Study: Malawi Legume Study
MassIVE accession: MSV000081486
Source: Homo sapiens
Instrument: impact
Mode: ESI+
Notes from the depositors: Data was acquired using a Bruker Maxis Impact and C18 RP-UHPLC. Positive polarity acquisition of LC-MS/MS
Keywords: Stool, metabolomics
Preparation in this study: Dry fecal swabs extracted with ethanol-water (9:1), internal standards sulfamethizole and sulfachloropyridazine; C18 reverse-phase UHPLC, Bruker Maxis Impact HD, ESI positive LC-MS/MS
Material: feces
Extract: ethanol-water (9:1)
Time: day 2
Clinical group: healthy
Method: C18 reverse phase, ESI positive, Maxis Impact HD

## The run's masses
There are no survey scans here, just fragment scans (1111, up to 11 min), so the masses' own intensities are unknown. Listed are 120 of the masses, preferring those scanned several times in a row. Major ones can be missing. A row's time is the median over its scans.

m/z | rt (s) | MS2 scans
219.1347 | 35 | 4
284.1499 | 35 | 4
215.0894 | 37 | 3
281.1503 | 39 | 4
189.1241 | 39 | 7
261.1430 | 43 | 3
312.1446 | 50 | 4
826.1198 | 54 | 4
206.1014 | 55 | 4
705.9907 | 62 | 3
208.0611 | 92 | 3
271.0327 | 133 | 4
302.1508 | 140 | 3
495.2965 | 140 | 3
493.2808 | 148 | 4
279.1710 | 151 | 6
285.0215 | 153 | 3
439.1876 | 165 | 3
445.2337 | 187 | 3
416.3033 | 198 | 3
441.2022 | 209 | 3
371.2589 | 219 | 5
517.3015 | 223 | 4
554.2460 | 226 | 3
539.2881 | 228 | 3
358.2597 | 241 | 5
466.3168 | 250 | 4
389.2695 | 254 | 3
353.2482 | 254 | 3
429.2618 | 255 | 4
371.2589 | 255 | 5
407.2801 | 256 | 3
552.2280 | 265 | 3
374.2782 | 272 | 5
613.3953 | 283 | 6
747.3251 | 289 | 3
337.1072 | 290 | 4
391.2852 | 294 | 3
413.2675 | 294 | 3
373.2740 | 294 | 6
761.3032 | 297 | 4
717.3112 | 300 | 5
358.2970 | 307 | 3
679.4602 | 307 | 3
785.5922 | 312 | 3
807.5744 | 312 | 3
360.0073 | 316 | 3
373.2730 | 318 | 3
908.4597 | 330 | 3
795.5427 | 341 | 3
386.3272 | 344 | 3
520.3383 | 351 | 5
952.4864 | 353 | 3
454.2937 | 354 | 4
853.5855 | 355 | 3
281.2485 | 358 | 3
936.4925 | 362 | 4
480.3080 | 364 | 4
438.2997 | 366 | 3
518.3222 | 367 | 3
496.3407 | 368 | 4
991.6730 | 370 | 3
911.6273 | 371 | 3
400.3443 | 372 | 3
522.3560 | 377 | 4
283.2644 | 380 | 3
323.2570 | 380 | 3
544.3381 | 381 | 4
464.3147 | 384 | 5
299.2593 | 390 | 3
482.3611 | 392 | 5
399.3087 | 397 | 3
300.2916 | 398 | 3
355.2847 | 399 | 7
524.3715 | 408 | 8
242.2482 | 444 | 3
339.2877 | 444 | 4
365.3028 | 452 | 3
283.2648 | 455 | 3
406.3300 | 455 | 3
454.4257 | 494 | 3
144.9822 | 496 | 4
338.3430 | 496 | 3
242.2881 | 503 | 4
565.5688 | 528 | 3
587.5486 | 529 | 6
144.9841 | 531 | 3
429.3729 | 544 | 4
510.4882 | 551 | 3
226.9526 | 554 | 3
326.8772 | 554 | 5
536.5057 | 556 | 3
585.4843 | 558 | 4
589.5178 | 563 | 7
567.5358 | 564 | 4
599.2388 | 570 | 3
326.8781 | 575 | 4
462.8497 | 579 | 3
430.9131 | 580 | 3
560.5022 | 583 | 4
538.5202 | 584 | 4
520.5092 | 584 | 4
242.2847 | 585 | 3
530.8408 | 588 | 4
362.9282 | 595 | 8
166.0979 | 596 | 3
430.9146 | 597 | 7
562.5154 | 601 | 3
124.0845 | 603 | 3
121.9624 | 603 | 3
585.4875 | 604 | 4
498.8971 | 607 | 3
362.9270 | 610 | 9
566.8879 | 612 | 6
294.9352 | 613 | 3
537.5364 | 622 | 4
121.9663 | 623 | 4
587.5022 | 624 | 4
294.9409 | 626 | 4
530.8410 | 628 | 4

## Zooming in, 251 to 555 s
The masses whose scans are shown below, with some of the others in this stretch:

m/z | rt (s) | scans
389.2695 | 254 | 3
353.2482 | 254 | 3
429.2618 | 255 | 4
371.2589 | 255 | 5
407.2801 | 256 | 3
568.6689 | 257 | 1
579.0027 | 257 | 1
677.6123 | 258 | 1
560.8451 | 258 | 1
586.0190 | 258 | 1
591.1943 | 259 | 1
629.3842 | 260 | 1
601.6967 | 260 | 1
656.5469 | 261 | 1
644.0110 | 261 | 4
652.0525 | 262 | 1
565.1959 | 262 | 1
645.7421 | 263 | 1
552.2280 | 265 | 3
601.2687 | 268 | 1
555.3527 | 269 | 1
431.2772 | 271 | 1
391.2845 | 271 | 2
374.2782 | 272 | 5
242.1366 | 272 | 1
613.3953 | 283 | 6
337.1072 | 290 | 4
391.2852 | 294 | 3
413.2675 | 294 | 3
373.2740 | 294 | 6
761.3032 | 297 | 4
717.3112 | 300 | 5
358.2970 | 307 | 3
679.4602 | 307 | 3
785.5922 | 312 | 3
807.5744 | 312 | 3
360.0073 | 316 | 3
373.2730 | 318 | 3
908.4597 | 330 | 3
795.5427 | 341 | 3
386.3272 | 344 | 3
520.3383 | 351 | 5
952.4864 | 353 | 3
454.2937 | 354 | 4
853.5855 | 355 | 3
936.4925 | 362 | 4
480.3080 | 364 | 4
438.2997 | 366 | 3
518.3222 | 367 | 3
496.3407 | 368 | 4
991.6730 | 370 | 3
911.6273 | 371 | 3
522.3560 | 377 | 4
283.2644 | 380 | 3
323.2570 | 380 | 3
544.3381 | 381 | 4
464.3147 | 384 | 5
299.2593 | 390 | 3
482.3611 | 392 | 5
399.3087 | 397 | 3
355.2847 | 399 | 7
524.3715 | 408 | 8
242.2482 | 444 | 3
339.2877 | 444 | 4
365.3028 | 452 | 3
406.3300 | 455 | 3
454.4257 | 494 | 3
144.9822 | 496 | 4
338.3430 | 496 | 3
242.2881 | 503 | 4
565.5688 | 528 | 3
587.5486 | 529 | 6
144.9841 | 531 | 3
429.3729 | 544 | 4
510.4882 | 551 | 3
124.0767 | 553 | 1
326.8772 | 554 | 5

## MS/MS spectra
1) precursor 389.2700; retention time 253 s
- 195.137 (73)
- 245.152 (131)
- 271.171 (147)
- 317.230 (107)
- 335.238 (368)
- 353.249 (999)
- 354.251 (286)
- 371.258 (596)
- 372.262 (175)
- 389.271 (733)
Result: Ion formula C24H37O4+; adduct and structure open. Class: Steroids and steroid derivatives.
Assigned peaks:
m/z 195.137 C12H19O2+ loss of C12H18O2
m/z 245.152 C16H21O2+ loss of C8H16O2
m/z 271.171 C18H23O2+ loss of C6H14O2
m/z 335.238 C24H31O+ loss of 3 H2O
m/z 353.249 C24H33O2+ loss of 2 H2O
m/z 371.258 C24H35O3+ loss of H2O
m/z 389.271 C24H37O4+ precursor

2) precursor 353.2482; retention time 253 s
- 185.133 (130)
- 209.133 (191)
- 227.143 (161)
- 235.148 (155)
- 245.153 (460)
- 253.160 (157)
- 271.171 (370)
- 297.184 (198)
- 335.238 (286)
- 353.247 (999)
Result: Ion formula C24H33O2+; adduct and structure open. Class: Steroids and steroid derivatives. Possibly formed in the source.
Assigned peaks:
m/z 185.133 C14H17+ loss of C10H16O2
m/z 209.133 C16H17+ loss of C8H16O2
m/z 227.143 C16H19O+ loss of C8H14O
m/z 235.148 C18H19+ loss of C6H14O2
m/z 245.153 C16H21O2+ loss of C8H12
m/z 253.160 C18H21O+ loss of C6H12O
m/z 271.171 C18H23O2+ loss of C6H10
m/z 297.184 C20H25O2+ loss of C4H8
m/z 335.238 C24H31O+ loss of H2O
m/z 353.247 C24H33O2+ precursor

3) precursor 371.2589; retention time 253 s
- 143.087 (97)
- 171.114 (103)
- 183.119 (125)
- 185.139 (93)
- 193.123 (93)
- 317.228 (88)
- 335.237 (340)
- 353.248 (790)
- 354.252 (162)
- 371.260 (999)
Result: Ion formula C24H35O3+; adduct and structure open. Possibly formed in the source.
Assigned peaks:
m/z 143.087 C11H11+
m/z 193.123 C12H17O2+ loss of C12H18O
m/z 317.228 C24H29+ loss of 3 H2O
m/z 335.237 C24H31O+ loss of 2 H2O
m/z 353.248 C24H33O2+ loss of H2O
m/z 371.260 C24H35O3+ precursor

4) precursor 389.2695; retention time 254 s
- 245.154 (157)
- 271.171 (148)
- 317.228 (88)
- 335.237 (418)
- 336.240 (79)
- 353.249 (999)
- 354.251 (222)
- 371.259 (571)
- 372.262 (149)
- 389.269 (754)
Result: Ion formula C24H37O4+; adduct and structure open. Class: Steroids and steroid derivatives.
Assigned peaks:
m/z 245.154 C16H21O2+ loss of C8H16O2
m/z 271.171 C18H23O2+ loss of C6H14O2
m/z 317.228 C24H29+
m/z 335.237 C24H31O+ loss of 3 H2O
m/z 353.249 C24H33O2+ loss of 2 H2O
m/z 371.259 C24H35O3+ loss of H2O
m/z 389.269 C24H37O4+ precursor

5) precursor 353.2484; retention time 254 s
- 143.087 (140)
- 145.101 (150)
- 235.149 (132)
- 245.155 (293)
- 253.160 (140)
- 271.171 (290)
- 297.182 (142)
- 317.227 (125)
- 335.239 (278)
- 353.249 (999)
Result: Ion formula C24H33O2+; adduct and structure open. Possibly formed in the source.
Assigned peaks:
m/z 143.087 C11H11+
m/z 145.101 C11H13+
m/z 235.149 C18H19+ loss of C6H14O2
m/z 245.155 C16H21O2+ loss of C8H12
m/z 253.160 C18H21O+ loss of C6H12O
m/z 271.171 C18H23O2+ loss of C6H10
m/z 317.227 C24H29+ loss of 2 H2O
m/z 335.239 C24H31O+ loss of H2O
m/z 353.249 C24H33O2+ precursor

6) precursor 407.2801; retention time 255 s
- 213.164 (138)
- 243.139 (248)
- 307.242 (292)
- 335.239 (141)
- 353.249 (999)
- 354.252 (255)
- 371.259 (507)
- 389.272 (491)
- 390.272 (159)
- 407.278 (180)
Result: Formula C24H38O5, ion [M+H]+. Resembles 3-alpha-7-beta-12-keto (CC(CCC(=O)O)C1CCC2C3C(O)CC4CC(O)CCC4(C)C3CC(=O)C12C) but not peak for peak; possibly an isomer. Class: Steroids and steroid derivatives.
Assigned peaks:
m/z 213.164 C16H21+ loss of C8H18O5
m/z 307.242 C23H31+
m/z 335.239 C24H31O+
m/z 353.249 C24H33O2+ loss of 3 H2O
m/z 371.259 C24H35O3+ loss of 2 H2O
m/z 389.272 C24H37O4+ loss of H2O
m/z 407.278 C24H39O5+ precursor

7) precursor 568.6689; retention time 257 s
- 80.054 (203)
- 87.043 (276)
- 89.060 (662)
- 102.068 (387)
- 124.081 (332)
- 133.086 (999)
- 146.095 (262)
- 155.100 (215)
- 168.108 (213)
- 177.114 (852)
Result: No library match. Formula: undetermined. By mass alone: 89.060 C4H9O2+, 87.043 C4H7O2+. Commonly read as 89.060 (polyethylene glycol unit), though other structures fit.

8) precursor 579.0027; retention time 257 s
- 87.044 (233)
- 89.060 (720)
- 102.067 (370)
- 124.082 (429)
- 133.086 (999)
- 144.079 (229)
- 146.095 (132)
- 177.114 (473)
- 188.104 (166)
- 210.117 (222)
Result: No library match. Formula: undetermined. By mass alone: 89.060 C4H9O2+, 87.044 C4H7O2+. Commonly read as 89.060 (polyethylene glycol unit), though other structures fit.

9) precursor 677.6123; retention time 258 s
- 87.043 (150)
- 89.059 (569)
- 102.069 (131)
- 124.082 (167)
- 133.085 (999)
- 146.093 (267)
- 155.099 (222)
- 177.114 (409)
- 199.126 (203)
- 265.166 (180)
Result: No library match. Formula: undetermined. By mass alone: 89.059 C4H9O2+, 87.043 C4H7O2+. Commonly read as 89.059 (polyethylene glycol unit), though other structures fit.

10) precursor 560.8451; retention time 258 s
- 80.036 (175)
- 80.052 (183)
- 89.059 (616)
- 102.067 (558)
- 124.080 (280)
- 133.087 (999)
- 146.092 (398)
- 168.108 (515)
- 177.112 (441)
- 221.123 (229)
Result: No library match. Formula: undetermined. By mass alone: 133.087 C6H13O3+, 89.059 C4H9O2+. Commonly read as 133.087 (polyethylene glycol unit), 89.059 (polyethylene glycol unit), though other structures fit.

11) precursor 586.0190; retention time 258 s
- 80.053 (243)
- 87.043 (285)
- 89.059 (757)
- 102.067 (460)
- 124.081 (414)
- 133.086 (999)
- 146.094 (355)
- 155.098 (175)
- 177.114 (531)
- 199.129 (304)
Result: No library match. Formula: undetermined. By mass alone: 89.059 C4H9O2+, 87.043 C4H7O2+. Commonly read as 89.059 (polyethylene glycol unit), though other structures fit.

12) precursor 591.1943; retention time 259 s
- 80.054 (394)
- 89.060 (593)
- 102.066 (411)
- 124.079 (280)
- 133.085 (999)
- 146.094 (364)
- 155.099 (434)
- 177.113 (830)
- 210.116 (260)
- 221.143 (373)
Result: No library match. Formula: undetermined. By mass alone: 89.060 C4H9O2+. Commonly read as 89.060 (polyethylene glycol unit), though other structures fit.

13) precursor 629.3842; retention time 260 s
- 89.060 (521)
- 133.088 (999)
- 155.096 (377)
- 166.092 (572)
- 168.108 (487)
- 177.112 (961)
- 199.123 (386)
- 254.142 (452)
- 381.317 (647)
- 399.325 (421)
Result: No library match. Formula: undetermined. By mass alone: 89.060 C4H9O2+. Commonly read as 89.060 (polyethylene glycol unit), though other structures fit.

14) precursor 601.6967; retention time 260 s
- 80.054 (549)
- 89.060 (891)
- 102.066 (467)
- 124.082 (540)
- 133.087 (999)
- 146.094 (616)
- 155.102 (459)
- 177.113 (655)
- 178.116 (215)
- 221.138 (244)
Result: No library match. Formula: undetermined. By mass alone: 89.060 C4H9O2+. Commonly read as 89.060 (polyethylene glycol unit), though other structures fit.

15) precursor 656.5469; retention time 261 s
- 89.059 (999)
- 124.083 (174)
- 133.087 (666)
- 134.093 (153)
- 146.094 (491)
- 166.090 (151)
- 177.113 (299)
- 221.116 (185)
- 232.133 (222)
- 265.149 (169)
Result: Tentative composition C38H74NO7+.
Assigned peaks:
m/z 221.116 C13H17O3+
m/z 232.133 C14H18NO2+

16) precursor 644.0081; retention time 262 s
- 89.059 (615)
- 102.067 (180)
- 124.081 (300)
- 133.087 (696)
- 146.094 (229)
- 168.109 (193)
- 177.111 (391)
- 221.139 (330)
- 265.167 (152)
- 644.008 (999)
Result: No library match. Formula: undetermined. By mass alone: 89.059 C4H9O2+. Commonly read as 89.059 (polyethylene glycol unit), though other structures fit.

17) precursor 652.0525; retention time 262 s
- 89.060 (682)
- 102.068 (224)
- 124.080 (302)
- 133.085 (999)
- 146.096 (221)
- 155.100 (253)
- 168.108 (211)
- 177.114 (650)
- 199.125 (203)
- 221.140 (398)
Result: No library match. Formula: undetermined. By mass alone: 89.060 C4H9O2+. Commonly read as 89.060 (polyethylene glycol unit), though other structures fit.

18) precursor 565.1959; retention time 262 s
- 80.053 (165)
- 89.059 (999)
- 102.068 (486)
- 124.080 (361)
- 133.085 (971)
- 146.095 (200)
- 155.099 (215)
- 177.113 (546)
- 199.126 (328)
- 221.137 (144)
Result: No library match. Formula: undetermined. By mass alone: 89.059 C4H9O2+. Commonly read as 89.059 (polyethylene glycol unit), though other structures fit.

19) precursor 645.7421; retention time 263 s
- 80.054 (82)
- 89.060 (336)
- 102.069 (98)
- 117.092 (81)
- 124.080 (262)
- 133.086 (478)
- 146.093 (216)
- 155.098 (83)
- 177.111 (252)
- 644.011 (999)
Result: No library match. Formula: undetermined. By mass alone: 117.092 C6H13O2+, 89.060 C4H9O2+. Commonly read as 89.060 (polyethylene glycol unit), though other structures fit.

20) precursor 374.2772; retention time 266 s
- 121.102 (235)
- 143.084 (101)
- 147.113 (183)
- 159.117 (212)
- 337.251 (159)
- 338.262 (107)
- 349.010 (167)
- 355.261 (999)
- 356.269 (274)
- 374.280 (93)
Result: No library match. Formula: undetermined. Mass differences fit H2O to 356.269. By mass alone: 159.117 C12H15+, 121.102 C9H13+.

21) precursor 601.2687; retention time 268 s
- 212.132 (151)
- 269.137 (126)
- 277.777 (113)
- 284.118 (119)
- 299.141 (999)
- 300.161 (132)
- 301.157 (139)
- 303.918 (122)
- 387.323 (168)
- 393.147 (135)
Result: Tentative composition C33H37N4O7+. This scan alone may not settle the call.
Assigned peaks:
m/z 284.118 C19H14N3+
m/z 300.161 C18H22NO3+

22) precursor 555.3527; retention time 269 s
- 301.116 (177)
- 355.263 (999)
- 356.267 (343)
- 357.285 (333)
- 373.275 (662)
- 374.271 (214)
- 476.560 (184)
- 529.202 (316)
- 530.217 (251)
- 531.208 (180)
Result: Tentative composition C30H51O9+. This scan alone may not settle the call. Some main peaks are unassigned, so the spectrum may be mixed.

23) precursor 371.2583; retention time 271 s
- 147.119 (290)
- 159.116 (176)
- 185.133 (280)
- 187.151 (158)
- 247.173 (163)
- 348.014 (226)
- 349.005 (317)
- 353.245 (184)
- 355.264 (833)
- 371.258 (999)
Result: This mass peaks at the same time as that of scan 6, and together they fit one molecule, C24H38O5, as [M+H]+ there and [M+H-2H2O]+ here. That would make the ion C24H35O3+.

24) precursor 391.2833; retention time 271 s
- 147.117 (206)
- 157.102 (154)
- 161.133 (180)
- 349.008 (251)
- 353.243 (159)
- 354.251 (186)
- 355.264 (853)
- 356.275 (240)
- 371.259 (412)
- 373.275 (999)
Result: C24H39O4+; most likely C24H38O4 as [M+H]+. No structure assigned. Class: Steroids and steroid derivatives.
Assigned peaks:
m/z 147.117 C11H15+
m/z 157.102 C12H13+
m/z 161.133 C12H17+
m/z 355.264 C24H35O2+ loss of 2 H2O
m/z 373.275 C24H37O3+ loss of H2O

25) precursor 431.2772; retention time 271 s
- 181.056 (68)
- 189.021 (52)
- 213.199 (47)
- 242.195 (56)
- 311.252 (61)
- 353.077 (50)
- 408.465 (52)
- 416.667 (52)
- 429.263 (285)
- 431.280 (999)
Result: Tentative composition C24H40NaO5+. This scan alone may not settle the call.

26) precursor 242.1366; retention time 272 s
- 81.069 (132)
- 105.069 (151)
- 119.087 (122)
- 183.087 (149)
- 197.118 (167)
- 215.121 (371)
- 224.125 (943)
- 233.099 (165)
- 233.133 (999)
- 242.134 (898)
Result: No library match. Formula: undetermined. Mass differences fit H2O to 224.125.

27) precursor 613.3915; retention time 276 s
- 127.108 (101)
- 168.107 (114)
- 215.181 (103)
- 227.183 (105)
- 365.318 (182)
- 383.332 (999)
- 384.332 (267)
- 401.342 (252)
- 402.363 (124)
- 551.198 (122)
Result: Ion formula C33H57O10+; adduct and structure open. Class: Steroids and steroid derivatives. This scan alone may not settle the call.
Candidates for C33H56O10 [M+H]+, with the chance of each:
16% cholestane-3,7,12,25-tetrol-3-glucuronide, CC(CCCC(C)(C)O)C1CCC2C3C(O)CC4CC(OC5OC(C(=O)O)C(O)C(O)C5O)CCC4(C)C3CC(O)C12C
84% something else
Assigned peaks:
m/z 215.181 C16H23+
m/z 383.332 C27H43O+
m/z 401.342 C27H45O2+

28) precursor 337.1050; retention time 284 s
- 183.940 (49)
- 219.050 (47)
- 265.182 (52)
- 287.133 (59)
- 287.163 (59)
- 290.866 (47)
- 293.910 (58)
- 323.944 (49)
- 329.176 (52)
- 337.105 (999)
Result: Tentative composition C18H18NaO5+. Another ion of the same compound would help confirm this.

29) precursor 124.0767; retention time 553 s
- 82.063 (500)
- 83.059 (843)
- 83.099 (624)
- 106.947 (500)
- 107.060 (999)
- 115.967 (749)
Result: Tentative composition C7H10NO+. This scan alone may not settle the call.

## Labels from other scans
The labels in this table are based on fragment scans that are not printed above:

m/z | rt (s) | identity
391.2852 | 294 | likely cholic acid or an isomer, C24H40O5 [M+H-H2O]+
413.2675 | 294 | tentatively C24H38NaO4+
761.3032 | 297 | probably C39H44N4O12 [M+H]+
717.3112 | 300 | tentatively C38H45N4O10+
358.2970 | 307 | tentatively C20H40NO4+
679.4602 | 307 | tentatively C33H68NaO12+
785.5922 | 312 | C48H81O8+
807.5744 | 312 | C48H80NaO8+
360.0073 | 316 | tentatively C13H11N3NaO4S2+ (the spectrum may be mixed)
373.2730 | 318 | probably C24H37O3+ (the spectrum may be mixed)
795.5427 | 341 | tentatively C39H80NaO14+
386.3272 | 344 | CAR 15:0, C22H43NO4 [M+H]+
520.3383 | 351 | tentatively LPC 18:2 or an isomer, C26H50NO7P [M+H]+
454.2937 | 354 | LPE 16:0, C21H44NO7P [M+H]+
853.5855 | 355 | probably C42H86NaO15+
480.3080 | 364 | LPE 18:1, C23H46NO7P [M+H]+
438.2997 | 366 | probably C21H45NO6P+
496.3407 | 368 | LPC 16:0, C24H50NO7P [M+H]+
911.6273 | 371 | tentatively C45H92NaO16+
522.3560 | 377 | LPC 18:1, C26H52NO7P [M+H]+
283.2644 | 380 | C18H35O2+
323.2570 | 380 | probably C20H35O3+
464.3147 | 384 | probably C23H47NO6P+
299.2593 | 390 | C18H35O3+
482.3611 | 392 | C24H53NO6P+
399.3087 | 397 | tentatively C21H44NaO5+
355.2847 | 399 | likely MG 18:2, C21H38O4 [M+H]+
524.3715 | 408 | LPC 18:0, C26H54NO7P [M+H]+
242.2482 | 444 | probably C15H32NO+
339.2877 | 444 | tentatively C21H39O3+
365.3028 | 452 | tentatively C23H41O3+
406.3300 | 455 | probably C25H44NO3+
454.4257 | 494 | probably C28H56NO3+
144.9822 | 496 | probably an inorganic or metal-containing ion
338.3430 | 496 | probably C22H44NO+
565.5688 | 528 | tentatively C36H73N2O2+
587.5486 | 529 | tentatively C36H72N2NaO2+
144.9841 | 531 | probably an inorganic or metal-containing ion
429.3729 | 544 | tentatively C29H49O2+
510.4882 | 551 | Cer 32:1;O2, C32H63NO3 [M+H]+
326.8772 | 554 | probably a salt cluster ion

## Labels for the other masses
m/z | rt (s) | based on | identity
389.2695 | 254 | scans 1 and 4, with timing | probably [M+H-H2O]+ of the molecule that gives 407.2801 (tentatively 3-alpha-7-beta-12-keto or an isomer)
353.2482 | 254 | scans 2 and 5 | C24H33O2+
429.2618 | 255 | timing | probably [M+Na]+ of the molecule that gives 407.2801 (tentatively 3-alpha-7-beta-12-keto or an isomer)
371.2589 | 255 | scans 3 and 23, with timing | probably [M+H-2H2O]+ of the molecule that gives 407.2801 (tentatively 3-alpha-7-beta-12-keto or an isomer)
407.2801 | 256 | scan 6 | tentatively 3-alpha-7-beta-12-keto or an isomer, C24H38O5 [M+H]+
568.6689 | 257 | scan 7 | unknown
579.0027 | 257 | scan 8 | unknown
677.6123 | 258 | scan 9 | unknown
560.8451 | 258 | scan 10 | unknown
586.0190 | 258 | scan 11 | unknown
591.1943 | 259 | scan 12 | unknown
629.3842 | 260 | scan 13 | unknown
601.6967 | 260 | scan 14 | unknown
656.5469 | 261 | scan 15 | tentatively C38H74NO7+
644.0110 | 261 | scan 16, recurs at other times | unknown (perhaps background, or a peak's tail)
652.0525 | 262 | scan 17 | unknown
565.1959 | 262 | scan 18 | unknown
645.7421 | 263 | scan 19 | unknown
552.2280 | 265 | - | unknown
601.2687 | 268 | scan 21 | tentatively C33H37N4O7+
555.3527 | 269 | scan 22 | tentatively C30H51O9+ (the spectrum may be mixed)
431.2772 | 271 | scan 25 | tentatively C24H40NaO5+
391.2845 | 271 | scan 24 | probably C24H38O4 [M+H]+
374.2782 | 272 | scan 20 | unknown
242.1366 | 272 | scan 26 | unknown
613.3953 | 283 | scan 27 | probably C33H57O10+
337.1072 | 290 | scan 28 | tentatively C18H18NaO5+
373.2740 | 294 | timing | probably [M+H-2H2O]+ of the molecule that gives 391.2852 (likely cholic acid or an isomer)
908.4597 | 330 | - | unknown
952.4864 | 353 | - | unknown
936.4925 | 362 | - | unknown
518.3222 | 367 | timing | probably [M+Na]+ of the molecule that gives 496.3407 (LPC 16:0)
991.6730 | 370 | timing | probably [2M+H]+ of the molecule that gives 496.3407 (LPC 16:0)
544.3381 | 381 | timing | probably [M+Na]+ of the molecule that gives 522.3560 (LPC 18:1)
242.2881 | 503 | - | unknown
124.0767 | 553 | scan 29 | tentatively C7H10NO+

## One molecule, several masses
- At 256 s, 4 masses probably come from one molecule, tentatively 3-alpha-7-beta-12-keto or an isomer (C24H38O5): 407.2801 [M+H]+, 429.2618 [M+Na]+, 389.2695 [M+H-H2O]+ and 371.2589 [M+H-2H2O]+.
- At 294 s, 2 masses probably come from one molecule, likely cholic acid or an isomer (C24H40O5): 391.2852 [M+H-H2O]+ and 373.2740 [M+H-2H2O]+.
- At 368 s, 3 masses probably come from one molecule, LPC 16:0 (C24H50NO7P): 496.3407 [M+H]+, 518.3222 [M+Na]+ and 991.6730 [2M+H]+.
- At 377 s, 2 masses probably come from one molecule, LPC 18:1 (C26H52NO7P): 522.3560 [M+H]+ and 544.3381 [M+Na]+.